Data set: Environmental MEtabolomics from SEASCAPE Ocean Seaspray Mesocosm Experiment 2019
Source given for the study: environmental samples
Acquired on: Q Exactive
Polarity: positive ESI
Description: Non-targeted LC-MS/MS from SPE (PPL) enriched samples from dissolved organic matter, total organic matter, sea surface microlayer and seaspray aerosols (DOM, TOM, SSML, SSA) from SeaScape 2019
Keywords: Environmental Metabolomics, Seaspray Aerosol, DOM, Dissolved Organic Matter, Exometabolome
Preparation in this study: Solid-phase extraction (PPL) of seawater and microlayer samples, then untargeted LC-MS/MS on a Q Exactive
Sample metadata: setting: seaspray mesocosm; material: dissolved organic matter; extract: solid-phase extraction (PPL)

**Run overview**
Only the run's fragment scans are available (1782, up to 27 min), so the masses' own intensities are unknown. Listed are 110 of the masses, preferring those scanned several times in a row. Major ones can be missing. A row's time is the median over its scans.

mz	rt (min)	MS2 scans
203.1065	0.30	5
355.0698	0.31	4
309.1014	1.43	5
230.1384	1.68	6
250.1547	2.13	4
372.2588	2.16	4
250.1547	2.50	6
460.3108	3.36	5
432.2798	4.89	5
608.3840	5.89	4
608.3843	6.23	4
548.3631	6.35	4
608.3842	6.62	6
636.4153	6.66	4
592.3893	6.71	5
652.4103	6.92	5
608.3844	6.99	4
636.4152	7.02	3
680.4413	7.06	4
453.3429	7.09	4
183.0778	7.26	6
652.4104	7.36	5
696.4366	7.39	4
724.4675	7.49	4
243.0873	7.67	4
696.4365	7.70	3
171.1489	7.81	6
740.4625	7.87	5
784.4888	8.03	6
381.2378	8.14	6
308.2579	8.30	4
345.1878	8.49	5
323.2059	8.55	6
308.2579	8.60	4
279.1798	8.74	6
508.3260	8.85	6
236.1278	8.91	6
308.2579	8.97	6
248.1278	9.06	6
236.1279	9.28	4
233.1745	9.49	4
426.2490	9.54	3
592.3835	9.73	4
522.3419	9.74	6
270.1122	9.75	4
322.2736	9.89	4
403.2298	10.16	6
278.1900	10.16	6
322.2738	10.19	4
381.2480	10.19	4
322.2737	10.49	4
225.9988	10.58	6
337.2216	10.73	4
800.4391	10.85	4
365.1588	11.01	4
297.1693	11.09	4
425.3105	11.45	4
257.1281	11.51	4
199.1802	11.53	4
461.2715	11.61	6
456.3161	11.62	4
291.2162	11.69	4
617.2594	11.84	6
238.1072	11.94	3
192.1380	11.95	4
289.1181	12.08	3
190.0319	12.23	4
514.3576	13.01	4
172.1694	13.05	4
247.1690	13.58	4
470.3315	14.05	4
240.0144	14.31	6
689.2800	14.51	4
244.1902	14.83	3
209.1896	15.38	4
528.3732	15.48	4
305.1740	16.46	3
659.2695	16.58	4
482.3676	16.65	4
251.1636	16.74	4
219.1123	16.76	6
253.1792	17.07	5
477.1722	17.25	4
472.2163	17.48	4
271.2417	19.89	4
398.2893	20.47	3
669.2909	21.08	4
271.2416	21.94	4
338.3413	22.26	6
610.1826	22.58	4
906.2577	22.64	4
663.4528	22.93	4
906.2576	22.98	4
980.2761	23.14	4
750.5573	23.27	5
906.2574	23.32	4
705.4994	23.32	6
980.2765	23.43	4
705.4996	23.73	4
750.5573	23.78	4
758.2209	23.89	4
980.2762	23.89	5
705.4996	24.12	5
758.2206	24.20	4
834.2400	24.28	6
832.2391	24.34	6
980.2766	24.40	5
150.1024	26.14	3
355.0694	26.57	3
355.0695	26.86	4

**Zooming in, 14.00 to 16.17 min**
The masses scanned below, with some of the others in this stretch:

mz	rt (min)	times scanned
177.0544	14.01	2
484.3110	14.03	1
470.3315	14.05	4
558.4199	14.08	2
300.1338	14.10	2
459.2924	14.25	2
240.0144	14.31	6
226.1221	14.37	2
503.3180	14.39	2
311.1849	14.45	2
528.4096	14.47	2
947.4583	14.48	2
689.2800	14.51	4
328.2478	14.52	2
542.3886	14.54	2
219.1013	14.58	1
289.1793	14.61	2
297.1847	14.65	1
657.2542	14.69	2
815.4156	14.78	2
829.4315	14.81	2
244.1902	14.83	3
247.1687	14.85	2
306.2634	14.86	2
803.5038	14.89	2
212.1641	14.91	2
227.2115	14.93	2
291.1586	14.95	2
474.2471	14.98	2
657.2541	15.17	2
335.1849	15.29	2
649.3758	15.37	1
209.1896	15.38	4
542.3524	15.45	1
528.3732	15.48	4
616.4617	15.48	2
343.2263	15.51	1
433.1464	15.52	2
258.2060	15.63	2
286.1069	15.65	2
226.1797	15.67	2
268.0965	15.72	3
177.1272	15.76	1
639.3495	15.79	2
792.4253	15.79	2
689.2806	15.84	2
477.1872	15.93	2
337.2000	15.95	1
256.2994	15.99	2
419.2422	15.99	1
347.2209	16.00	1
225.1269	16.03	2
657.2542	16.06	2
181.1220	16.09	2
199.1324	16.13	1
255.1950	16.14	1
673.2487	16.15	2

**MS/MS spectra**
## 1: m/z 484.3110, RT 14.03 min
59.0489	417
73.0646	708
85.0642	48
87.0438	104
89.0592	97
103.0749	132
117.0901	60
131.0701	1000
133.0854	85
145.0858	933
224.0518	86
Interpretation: Ion C22H46NO10+, likely [M+NH4]+ of C22H42O10; structure open. Confidence 0.90.
Fragment ions: 145.0858 C7H13O3+ | 133.0854 C6H13O3+ | 131.0701 C6H11O3+ | 117.0901 C6H13O2+ | 103.0749 C5H11O2+ | 89.0592 C4H9O2+ | 87.0438 C4H7O2+ | 85.0642 C5H9O+ | 73.0646 C4H9O+ | 59.0489 C3H7O+

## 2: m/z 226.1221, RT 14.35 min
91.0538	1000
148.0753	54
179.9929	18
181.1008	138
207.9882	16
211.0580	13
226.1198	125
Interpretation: The ion is C15H16NO+. Confidence 1.00.
Fragment ions: 226.1198 precursor | 181.1008 C14H13+ (CH3NO lost) | 148.0753 C9H10NO+ (C6H6 lost) | 91.0538 C7H7+

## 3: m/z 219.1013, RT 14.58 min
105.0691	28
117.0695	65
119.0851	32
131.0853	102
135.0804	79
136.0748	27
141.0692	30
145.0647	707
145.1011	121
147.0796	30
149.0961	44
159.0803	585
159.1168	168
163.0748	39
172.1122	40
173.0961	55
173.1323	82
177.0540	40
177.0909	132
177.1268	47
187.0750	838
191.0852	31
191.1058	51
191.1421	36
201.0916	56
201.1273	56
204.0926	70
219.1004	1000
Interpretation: The ion is C13H15O3+. Confidence 1.00.
Fragment ions: 219.1004 precursor | 201.0916 C13H13O2+ (H2O lost) | 191.1058 C12H15O2+ (CO lost) | 187.0750 C12H11O2+ (CH4O lost) | 177.0909 C11H13O2+ (C2H2O lost) | 177.0540 C10H9O3+ (C3H6 lost) | 173.0961 C12H13O+ (CH2O2 lost) | 163.0748 C10H11O2+ (C3H4O lost) | 159.0803 C11H11O+ (C2H4O2 lost) | 149.0961 C10H13O+ (C3H2O2 lost) | 145.1011 C11H13+ (C2H2O3 lost) | 145.0647 C10H9O+ (C3H6O2 lost) | 135.0804 C9H11O+ (C4H4O2 lost) | 131.0853 C10H11+ (C3H4O3 lost) | 117.0695 C9H9+

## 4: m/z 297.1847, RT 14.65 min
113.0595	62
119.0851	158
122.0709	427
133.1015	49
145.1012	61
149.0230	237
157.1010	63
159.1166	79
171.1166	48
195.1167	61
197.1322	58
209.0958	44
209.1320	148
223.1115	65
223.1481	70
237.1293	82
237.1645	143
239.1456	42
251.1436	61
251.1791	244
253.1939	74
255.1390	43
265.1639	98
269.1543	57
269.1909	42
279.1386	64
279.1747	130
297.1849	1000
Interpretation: The ion is C20H25O2+. Confidence 0.92.
Fragment ions: 297.1849 precursor | 279.1747 C20H23O+ (H2O lost) | 253.1939 C19H25+ (CO2 lost) | 251.1791 C19H23+ (CH2O2 lost) | 251.1436 C18H19O+ (C2H6O lost) | 223.1481 C17H19+ (C3H6O2 lost) | 223.1115 C16H15O+ (C4H10O lost) | 209.1320 C16H17+ (C4H8O2 lost) | 209.0958 C15H13O+ (C5H12O lost) | 197.1322 C15H17+ | 195.1167 C15H15+ | 171.1166 C13H15+ | 159.1166 C12H15+ | 157.1010 C12H13+ | 145.1012 C11H13+ | 133.1015 C10H13+ | 119.0851 C9H11+ | 113.0595 C6H9O2+

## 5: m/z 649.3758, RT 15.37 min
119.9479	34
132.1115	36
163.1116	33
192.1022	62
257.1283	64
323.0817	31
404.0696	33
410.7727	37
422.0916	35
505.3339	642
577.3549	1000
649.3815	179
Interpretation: Ion C30H58NaO13+, likely [M+Na]+ of C30H58O13; structure open. Another ion of the same compound would help confirm this. Confidence 0.75.
Fragment ions: 649.3815 precursor | 577.3549 C27H54NaO11+ (C3H4O2 lost) | 505.3339 C24H50NaO9+

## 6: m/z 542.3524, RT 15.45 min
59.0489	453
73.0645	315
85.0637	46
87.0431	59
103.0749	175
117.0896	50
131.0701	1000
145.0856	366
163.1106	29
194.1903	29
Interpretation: Ion C25H52NO11+, likely [M+NH4]+ of C25H48O11; structure open. Confidence 0.95.
Fragment ions: 145.0856 C7H13O3+ | 131.0701 C6H11O3+ | 103.0749 C5H11O2+ | 87.0431 C4H7O2+ | 85.0637 C5H9O+ | 73.0645 C4H9O+ | 59.0489 C3H7O+

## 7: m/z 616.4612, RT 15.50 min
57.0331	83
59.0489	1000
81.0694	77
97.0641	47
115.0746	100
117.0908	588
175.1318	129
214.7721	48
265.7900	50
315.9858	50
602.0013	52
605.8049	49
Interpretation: [M+NH4]+ of C30H62O11, probably PPG (10), CC(O)COC(C)COC(C)COC(C)COC(C)COC(C)COC(C)COC(C)COC(C)COC(C)CO. Confidence 0.80. Likely class: Organooxygen compounds.
Fragment ions: 175.1318 C9H19O3+ | 117.0908 C6H13O2+ | 115.0746 C6H11O2+ | 97.0641 C6H9O+ | 81.0694 C6H9+ | 59.0489 C3H7O+ | 57.0331 C3H5O+
Possible structures for C30H62O11 [M+NH4]+ (probability): PPG (10), CC(O)COC(C)COC(C)COC(C)COC(C)COC(C)COC(C)COC(C)COC(C)COC(C)CO (80%) | CC(O)COC(C)COC(C)COC(C)COC(C)COCC(C)OCC(C)OCC(C)OCC(C)OCC(C)O (6%) | something else (14%)

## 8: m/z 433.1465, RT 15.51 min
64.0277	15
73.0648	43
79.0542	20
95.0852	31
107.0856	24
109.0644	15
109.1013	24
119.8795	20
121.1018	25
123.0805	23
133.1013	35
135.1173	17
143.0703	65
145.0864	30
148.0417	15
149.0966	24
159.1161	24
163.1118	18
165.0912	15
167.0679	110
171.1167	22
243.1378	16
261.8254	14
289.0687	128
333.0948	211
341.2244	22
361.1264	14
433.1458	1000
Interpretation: Tentative composition C20H26NaO9+. Confidence 0.66.
Fragment ions: 433.1458 precursor | 333.0948 C15H18NaO7+ | 289.0687 C13H14NaO6+ | 243.1378 C16H19O2+ | 171.1167 C13H15+ | 167.0679 C7H12NaO3+ | 165.0912 C10H13O2+ | 163.1118 C11H15O+ | 159.1161 C12H15+ | 149.0966 C10H13O+ | 145.0864 C7H13O3+ | 143.0703 C7H11O3+ | 135.1173 C10H15+ | 133.1013 C10H13+ | 123.0805 C8H11O+ | 121.1018 C9H13+ | 109.1013 C8H13+ | 109.0644 C7H9O+ | 107.0856 C8H11+ | 95.0852 C7H11+ | 79.0542 C6H7+ | 73.0648 C4H9O+

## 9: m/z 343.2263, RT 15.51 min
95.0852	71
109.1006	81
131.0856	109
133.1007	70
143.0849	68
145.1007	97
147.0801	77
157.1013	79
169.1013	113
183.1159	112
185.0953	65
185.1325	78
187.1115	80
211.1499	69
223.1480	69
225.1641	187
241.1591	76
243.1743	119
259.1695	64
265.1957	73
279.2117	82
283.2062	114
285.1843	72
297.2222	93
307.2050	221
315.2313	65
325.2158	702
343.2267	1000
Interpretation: The ion is C22H31O3+. Confidence 1.00.
Fragment ions: 343.2267 precursor | 325.2158 C22H29O2+ (H2O lost) | 315.2313 C21H31O2+ (CO lost) | 307.2050 C22H27O+ (2 H2O lost) | 285.1843 C19H25O2+ (C3H6O lost) | 259.1695 C17H23O2+ (C5H8O lost) | 243.1743 C17H23O+ | 241.1591 C17H21O+ | 225.1641 C17H21+ | 223.1480 C17H19+ | 187.1115 C13H15O+ | 185.1325 C14H17+ | 185.0953 C13H13O+ | 183.1159 C14H15+ | 169.1013 C13H13+ | 157.1013 C12H13+ | 147.0801 C10H11O+ | 145.1007 C11H13+ | 143.0849 C11H11+ | 133.1007 C10H13+ | 131.0856 C10H11+ | 109.1006 C8H13+ | 95.0852 C7H11+
Possible structures (probability): Iloprost, CC#CCC(C)C(O)C=CC1C(O)CC2CC(=CCCCC(=O)O)CC21 as [M+H-H2O]+ (6%) | CC12CCC3C(CC(O)C45CC4CCC35C)C1CCC21C=CC(=O)O1 as [M+H]+ (4%) | something else (90%)

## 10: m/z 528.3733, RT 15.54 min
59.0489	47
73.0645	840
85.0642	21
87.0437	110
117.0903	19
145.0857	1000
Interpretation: Ion C25H54NO10+, likely [M+NH4]+ of C25H50O10; structure open. Confidence 0.84.
Fragment ions: 145.0857 C7H13O3+ | 87.0437 C4H7O2+ | 73.0645 C4H9O+ | 59.0489 C3H7O+

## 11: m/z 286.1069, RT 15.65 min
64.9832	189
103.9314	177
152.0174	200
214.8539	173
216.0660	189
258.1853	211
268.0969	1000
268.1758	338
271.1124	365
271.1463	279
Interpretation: [M+H]+ of C16H15NO4; best candidate, uncertain: Coumarin 343, O=C(O)c1cc2cc3c4c(c2oc1=O)CCCN4CCC3.

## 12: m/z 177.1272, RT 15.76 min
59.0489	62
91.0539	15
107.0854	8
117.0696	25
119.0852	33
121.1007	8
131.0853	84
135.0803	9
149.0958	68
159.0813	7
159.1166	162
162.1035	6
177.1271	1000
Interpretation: The ion is C12H17O+. Confidence 1.00.
Fragment ions: 177.1271 precursor | 159.1166 C12H15+ (H2O lost) | 149.0958 C10H13O+ (C2H4 lost) | 135.0803 C9H11O+ (C3H6 lost) | 131.0853 C10H11+ (C2H6O lost) | 121.1007 C9H13+ (C3H4O lost) | 119.0852 C9H11+ (C3H6O lost) | 117.0696 C9H9+ (C3H8O lost) | 107.0854 C8H11+ (C4H6O lost) | 91.0539 C7H7+ (C5H10O lost) | 59.0489 C3H7O+

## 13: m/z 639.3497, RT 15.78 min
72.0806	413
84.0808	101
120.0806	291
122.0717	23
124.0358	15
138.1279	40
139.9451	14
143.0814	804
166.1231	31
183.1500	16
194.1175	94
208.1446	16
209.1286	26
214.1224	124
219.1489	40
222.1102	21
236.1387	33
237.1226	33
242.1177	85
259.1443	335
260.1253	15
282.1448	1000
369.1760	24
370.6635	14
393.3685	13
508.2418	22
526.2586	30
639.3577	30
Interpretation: By mass alone: 143.0814 C6H11N2O2+, 120.0806 C8H10N+, 84.0808 C5H10N+, 72.0806 C4H10N+. Possible markers: 120.0806 (phenylalanine immonium).

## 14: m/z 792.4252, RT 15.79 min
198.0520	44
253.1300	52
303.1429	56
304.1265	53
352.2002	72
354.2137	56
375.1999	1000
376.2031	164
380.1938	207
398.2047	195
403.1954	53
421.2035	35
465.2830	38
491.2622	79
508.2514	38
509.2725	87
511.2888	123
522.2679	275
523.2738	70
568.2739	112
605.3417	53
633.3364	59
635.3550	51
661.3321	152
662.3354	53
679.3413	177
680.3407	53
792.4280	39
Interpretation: Ion C39H59N7NaO9+, likely [M+Na]+ of C39H59N7O9; structure open. Confidence 0.81.
Fragment ions: 792.4280 precursor | 679.3413 C33H48N6NaO8+ | 633.3364 C32H46N6NaO6+ | 568.2739 C27H39N5NaO7+ | 380.1938 C20H27N3NaO3+ | 304.1265 C13H19N3NaO4+

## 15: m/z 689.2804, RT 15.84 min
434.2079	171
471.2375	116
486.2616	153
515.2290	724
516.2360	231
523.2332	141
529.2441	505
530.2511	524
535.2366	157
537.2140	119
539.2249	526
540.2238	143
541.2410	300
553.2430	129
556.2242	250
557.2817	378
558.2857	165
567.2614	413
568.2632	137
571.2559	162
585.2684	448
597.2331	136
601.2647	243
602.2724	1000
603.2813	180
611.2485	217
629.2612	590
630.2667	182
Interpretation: Ion C36H41N4O10+, likely [M+H]+ of C36H40N4O10; structure open. Confidence 0.72.
Fragment ions: 611.2485 C34H35N4O7+ (C2H6O3 lost) | 603.2813 C33H39N4O7+ (C3H2O3 lost) | 601.2647 C33H37N4O7+ (C3H4O3 lost) | 597.2331 C33H33N4O7+ (C3H8O3 lost) | 567.2614 C35H37NO6+• | 540.2238 C32H32N2O6+• | 539.2249 C28H33N3O8+• | 529.2441 C30H33N4O5+ | 515.2290 C29H31N4O5+

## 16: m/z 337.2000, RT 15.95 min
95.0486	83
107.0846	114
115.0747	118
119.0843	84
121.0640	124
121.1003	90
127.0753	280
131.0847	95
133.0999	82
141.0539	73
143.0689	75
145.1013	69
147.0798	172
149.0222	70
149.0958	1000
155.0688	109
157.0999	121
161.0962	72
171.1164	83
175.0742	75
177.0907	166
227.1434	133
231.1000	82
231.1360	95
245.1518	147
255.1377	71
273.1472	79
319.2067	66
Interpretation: The ion is C19H29O5+. Confidence 0.99.
Fragment ions: 273.1472 C17H21O3+ | 255.1377 C17H19O2+ | 227.1434 C16H19O+ | 177.0907 C11H13O2+ | 175.0742 C11H11O2+ | 171.1164 C13H15+ | 161.0962 C11H13O+ | 149.0958 C10H13O+ | 149.0222 C8H5O3+ | 147.0798 C10H11O+ | 145.1013 C11H13+ | 141.0539 C7H9O3+ | 131.0847 C10H11+ | 127.0753 C7H11O2+ | 121.1003 C9H13+ | 121.0640 C8H9O+ | 115.0747 C6H11O2+ | 107.0846 C8H11+ | 95.0486 C6H7O+

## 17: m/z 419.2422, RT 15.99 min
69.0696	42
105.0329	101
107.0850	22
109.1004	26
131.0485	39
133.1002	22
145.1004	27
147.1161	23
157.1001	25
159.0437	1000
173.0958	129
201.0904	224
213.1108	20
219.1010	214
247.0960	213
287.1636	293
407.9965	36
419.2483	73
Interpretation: Tentative composition C24H35O6+. Confidence 0.64.
Fragment ions: 287.1636 C18H23O3+ | 247.0960 C14H15O4+ | 219.1010 C13H15O3+ | 201.0904 C13H13O2+ | 173.0958 C12H13O+ | 159.0437 C10H7O2+ | 105.0329 C7H5O+ | 69.0696 C5H9+

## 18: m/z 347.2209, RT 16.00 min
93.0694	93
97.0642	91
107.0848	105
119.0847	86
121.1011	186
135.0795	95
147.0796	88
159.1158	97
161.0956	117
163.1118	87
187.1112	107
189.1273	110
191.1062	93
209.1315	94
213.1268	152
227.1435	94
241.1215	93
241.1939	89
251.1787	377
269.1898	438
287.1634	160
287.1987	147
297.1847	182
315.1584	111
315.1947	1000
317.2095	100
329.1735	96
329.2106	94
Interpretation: Ion C21H31O4+, likely [M+H]+ of C21H30O4; structure open. Confidence 0.87.
Fragment ions: 329.2106 C21H29O3+ (H2O lost) | 315.1947 C20H27O3+ (CH4O lost) | 297.1847 C20H25O2+ | 287.1634 C18H23O3+ (C3H8O lost) | 269.1898 C19H25O+ (C2H6O3 lost) | 251.1787 C19H23+ | 241.1939 C18H25+ | 227.1435 C16H19O+ | 213.1268 C15H17O+ | 191.1062 C12H15O2+ | 189.1273 C13H17O+ | 187.1112 C13H15O+ | 163.1118 C11H15O+ | 161.0956 C11H13O+ | 159.1158 C12H15+ | 147.0796 C10H11O+ | 135.0795 C9H11O+ | 121.1011 C9H13+ | 119.0847 C9H11+ | 107.0848 C8H11+ | 97.0642 C6H9O+ | 93.0694 C7H9+

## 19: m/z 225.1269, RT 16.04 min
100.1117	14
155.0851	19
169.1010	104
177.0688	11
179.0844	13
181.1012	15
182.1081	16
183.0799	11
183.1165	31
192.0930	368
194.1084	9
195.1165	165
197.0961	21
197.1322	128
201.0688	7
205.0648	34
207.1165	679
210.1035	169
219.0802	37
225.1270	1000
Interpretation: The ion is C16H17O+. Confidence 0.99.
Fragment ions: 225.1270 precursor | 210.1035 C15H14O+• | 207.1165 C16H15+ (H2O lost) | 197.1322 C15H17+ (CO lost) | 195.1165 C15H15+ (CH2O lost) | 192.0930 C15H12+• | 183.1165 C14H15+ (C2H2O lost) | 169.1010 C13H13+ (C3H4O lost)

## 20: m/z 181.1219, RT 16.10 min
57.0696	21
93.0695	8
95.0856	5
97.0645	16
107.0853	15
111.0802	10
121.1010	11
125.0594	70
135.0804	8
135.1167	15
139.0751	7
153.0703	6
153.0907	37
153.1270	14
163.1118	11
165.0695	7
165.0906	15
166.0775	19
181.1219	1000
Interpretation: The ion is C11H17O2+. Confidence 1.00.
Fragment ions: 181.1219 precursor | 165.0906 C10H13O2+ (CH4 lost) | 163.1118 C11H15O+ (H2O lost) | 153.1270 C10H17O+ (CO lost) | 153.0907 C9H13O2+ (C2H4 lost) | 139.0751 C8H11O2+ (C3H6 lost) | 135.1167 C10H15+ (CH2O2 lost) | 135.0804 C9H11O+ (C2H6O lost) | 125.0594 C7H9O2+ (C4H8 lost) | 121.1010 C9H13+ (C2H4O2 lost) | 111.0802 C7H11O+ (C4H6O lost) | 107.0853 C8H11+ (C3H6O2 lost) | 97.0645 C6H9O+ (C5H8O lost) | 95.0856 C7H11+ (C4H6O2 lost) | 93.0695 C7H9+ (C4H8O2 lost) | 57.0696 C4H9+

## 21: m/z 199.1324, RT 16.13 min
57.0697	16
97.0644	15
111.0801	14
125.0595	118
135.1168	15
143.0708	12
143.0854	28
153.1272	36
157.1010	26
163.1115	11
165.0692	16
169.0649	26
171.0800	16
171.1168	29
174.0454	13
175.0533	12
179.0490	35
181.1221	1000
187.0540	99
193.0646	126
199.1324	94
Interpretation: Ion C11H19O3+, likely [M+H]+ of C11H18O3; structure open. Confidence 0.99.
Fragment ions: 199.1324 precursor | 181.1221 C11H17O2+ (H2O lost) | 125.0595 C7H9O2+ (C4H10O lost)
Possible structures for C11H18O3 [M+H]+ (probability): CCC(C)C1=C(O)C(=O)C(C)C(C)O1 (in silico) (8%) | 5-butan-2-yl-4-hydroxy-2,2-dimethyl-3H-pyran-6-one, CCC(C)C1=C(O)CC(C)(C)OC1=O (4%) | something else (88%)

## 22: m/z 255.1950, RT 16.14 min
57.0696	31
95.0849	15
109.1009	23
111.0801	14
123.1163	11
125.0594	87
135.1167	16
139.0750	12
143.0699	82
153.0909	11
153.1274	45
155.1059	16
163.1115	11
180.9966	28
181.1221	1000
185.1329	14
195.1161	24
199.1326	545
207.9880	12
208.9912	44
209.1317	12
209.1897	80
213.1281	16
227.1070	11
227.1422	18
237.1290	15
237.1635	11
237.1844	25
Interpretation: The ion is C15H27O3+. Confidence 1.00.
Fragment ions: 209.1897 C14H25O+ (CH2O2 lost) | 199.1326 C11H19O3+ (C4H8 lost) | 181.1221 C11H17O2+ (C4H10O lost) | 153.1274 C10H17O+ | 143.0699 C7H11O3+ | 125.0594 C7H9O2+

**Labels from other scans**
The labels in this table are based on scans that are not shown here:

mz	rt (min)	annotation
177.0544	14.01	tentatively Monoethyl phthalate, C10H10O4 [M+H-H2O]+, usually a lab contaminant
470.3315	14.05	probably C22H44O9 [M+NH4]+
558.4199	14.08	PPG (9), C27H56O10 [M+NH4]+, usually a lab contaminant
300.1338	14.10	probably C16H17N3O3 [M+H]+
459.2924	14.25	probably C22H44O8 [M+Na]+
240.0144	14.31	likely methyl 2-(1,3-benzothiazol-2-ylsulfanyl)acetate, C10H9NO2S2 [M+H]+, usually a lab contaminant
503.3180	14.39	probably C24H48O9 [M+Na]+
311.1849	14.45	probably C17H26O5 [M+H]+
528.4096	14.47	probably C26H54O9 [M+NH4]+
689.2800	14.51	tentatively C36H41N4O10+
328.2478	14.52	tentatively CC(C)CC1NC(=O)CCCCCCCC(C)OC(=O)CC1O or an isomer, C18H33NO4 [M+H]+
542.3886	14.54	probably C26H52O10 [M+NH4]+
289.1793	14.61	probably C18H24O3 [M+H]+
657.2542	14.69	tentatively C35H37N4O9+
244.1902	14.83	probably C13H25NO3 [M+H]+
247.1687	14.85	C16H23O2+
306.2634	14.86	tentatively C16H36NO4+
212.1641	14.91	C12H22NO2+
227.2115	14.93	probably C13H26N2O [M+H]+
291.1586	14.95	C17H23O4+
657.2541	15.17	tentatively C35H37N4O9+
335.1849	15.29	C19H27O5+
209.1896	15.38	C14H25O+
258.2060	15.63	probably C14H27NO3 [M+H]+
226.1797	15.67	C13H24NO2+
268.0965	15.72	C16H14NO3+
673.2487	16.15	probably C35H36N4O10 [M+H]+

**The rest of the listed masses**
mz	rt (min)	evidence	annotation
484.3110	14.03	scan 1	probably C22H42O10 [M+NH4]+
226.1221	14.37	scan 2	C15H16NO+
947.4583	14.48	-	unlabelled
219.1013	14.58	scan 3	C13H15O3+
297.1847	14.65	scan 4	C20H25O2+
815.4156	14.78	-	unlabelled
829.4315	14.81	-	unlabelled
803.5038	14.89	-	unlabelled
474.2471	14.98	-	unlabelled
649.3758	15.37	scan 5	probably C30H58O13 [M+Na]+
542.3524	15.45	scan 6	probably C25H48O11 [M+NH4]+
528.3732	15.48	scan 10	probably C25H50O10 [M+NH4]+
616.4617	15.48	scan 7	likely PPG (10), C30H62O11 [M+NH4]+, usually a lab contaminant
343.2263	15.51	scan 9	C22H31O3+
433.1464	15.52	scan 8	tentatively C20H26NaO9+
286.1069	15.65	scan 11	tentatively Coumarin 343, C16H15NO4 [M+H]+, usually a lab contaminant
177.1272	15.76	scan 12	C12H17O+
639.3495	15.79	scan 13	unlabelled
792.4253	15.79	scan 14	probably C39H59N7O9 [M+Na]+
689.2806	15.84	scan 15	probably C36H40N4O10 [M+H]+
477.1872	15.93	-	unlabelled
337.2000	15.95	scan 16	C19H29O5+
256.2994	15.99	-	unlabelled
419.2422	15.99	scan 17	tentatively C24H35O6+
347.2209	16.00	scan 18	probably C21H30O4 [M+H]+
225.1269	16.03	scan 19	C16H17O+
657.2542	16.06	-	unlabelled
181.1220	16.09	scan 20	C11H17O2+
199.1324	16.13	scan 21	probably C11H18O3 [M+H]+
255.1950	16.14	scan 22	C15H27O3+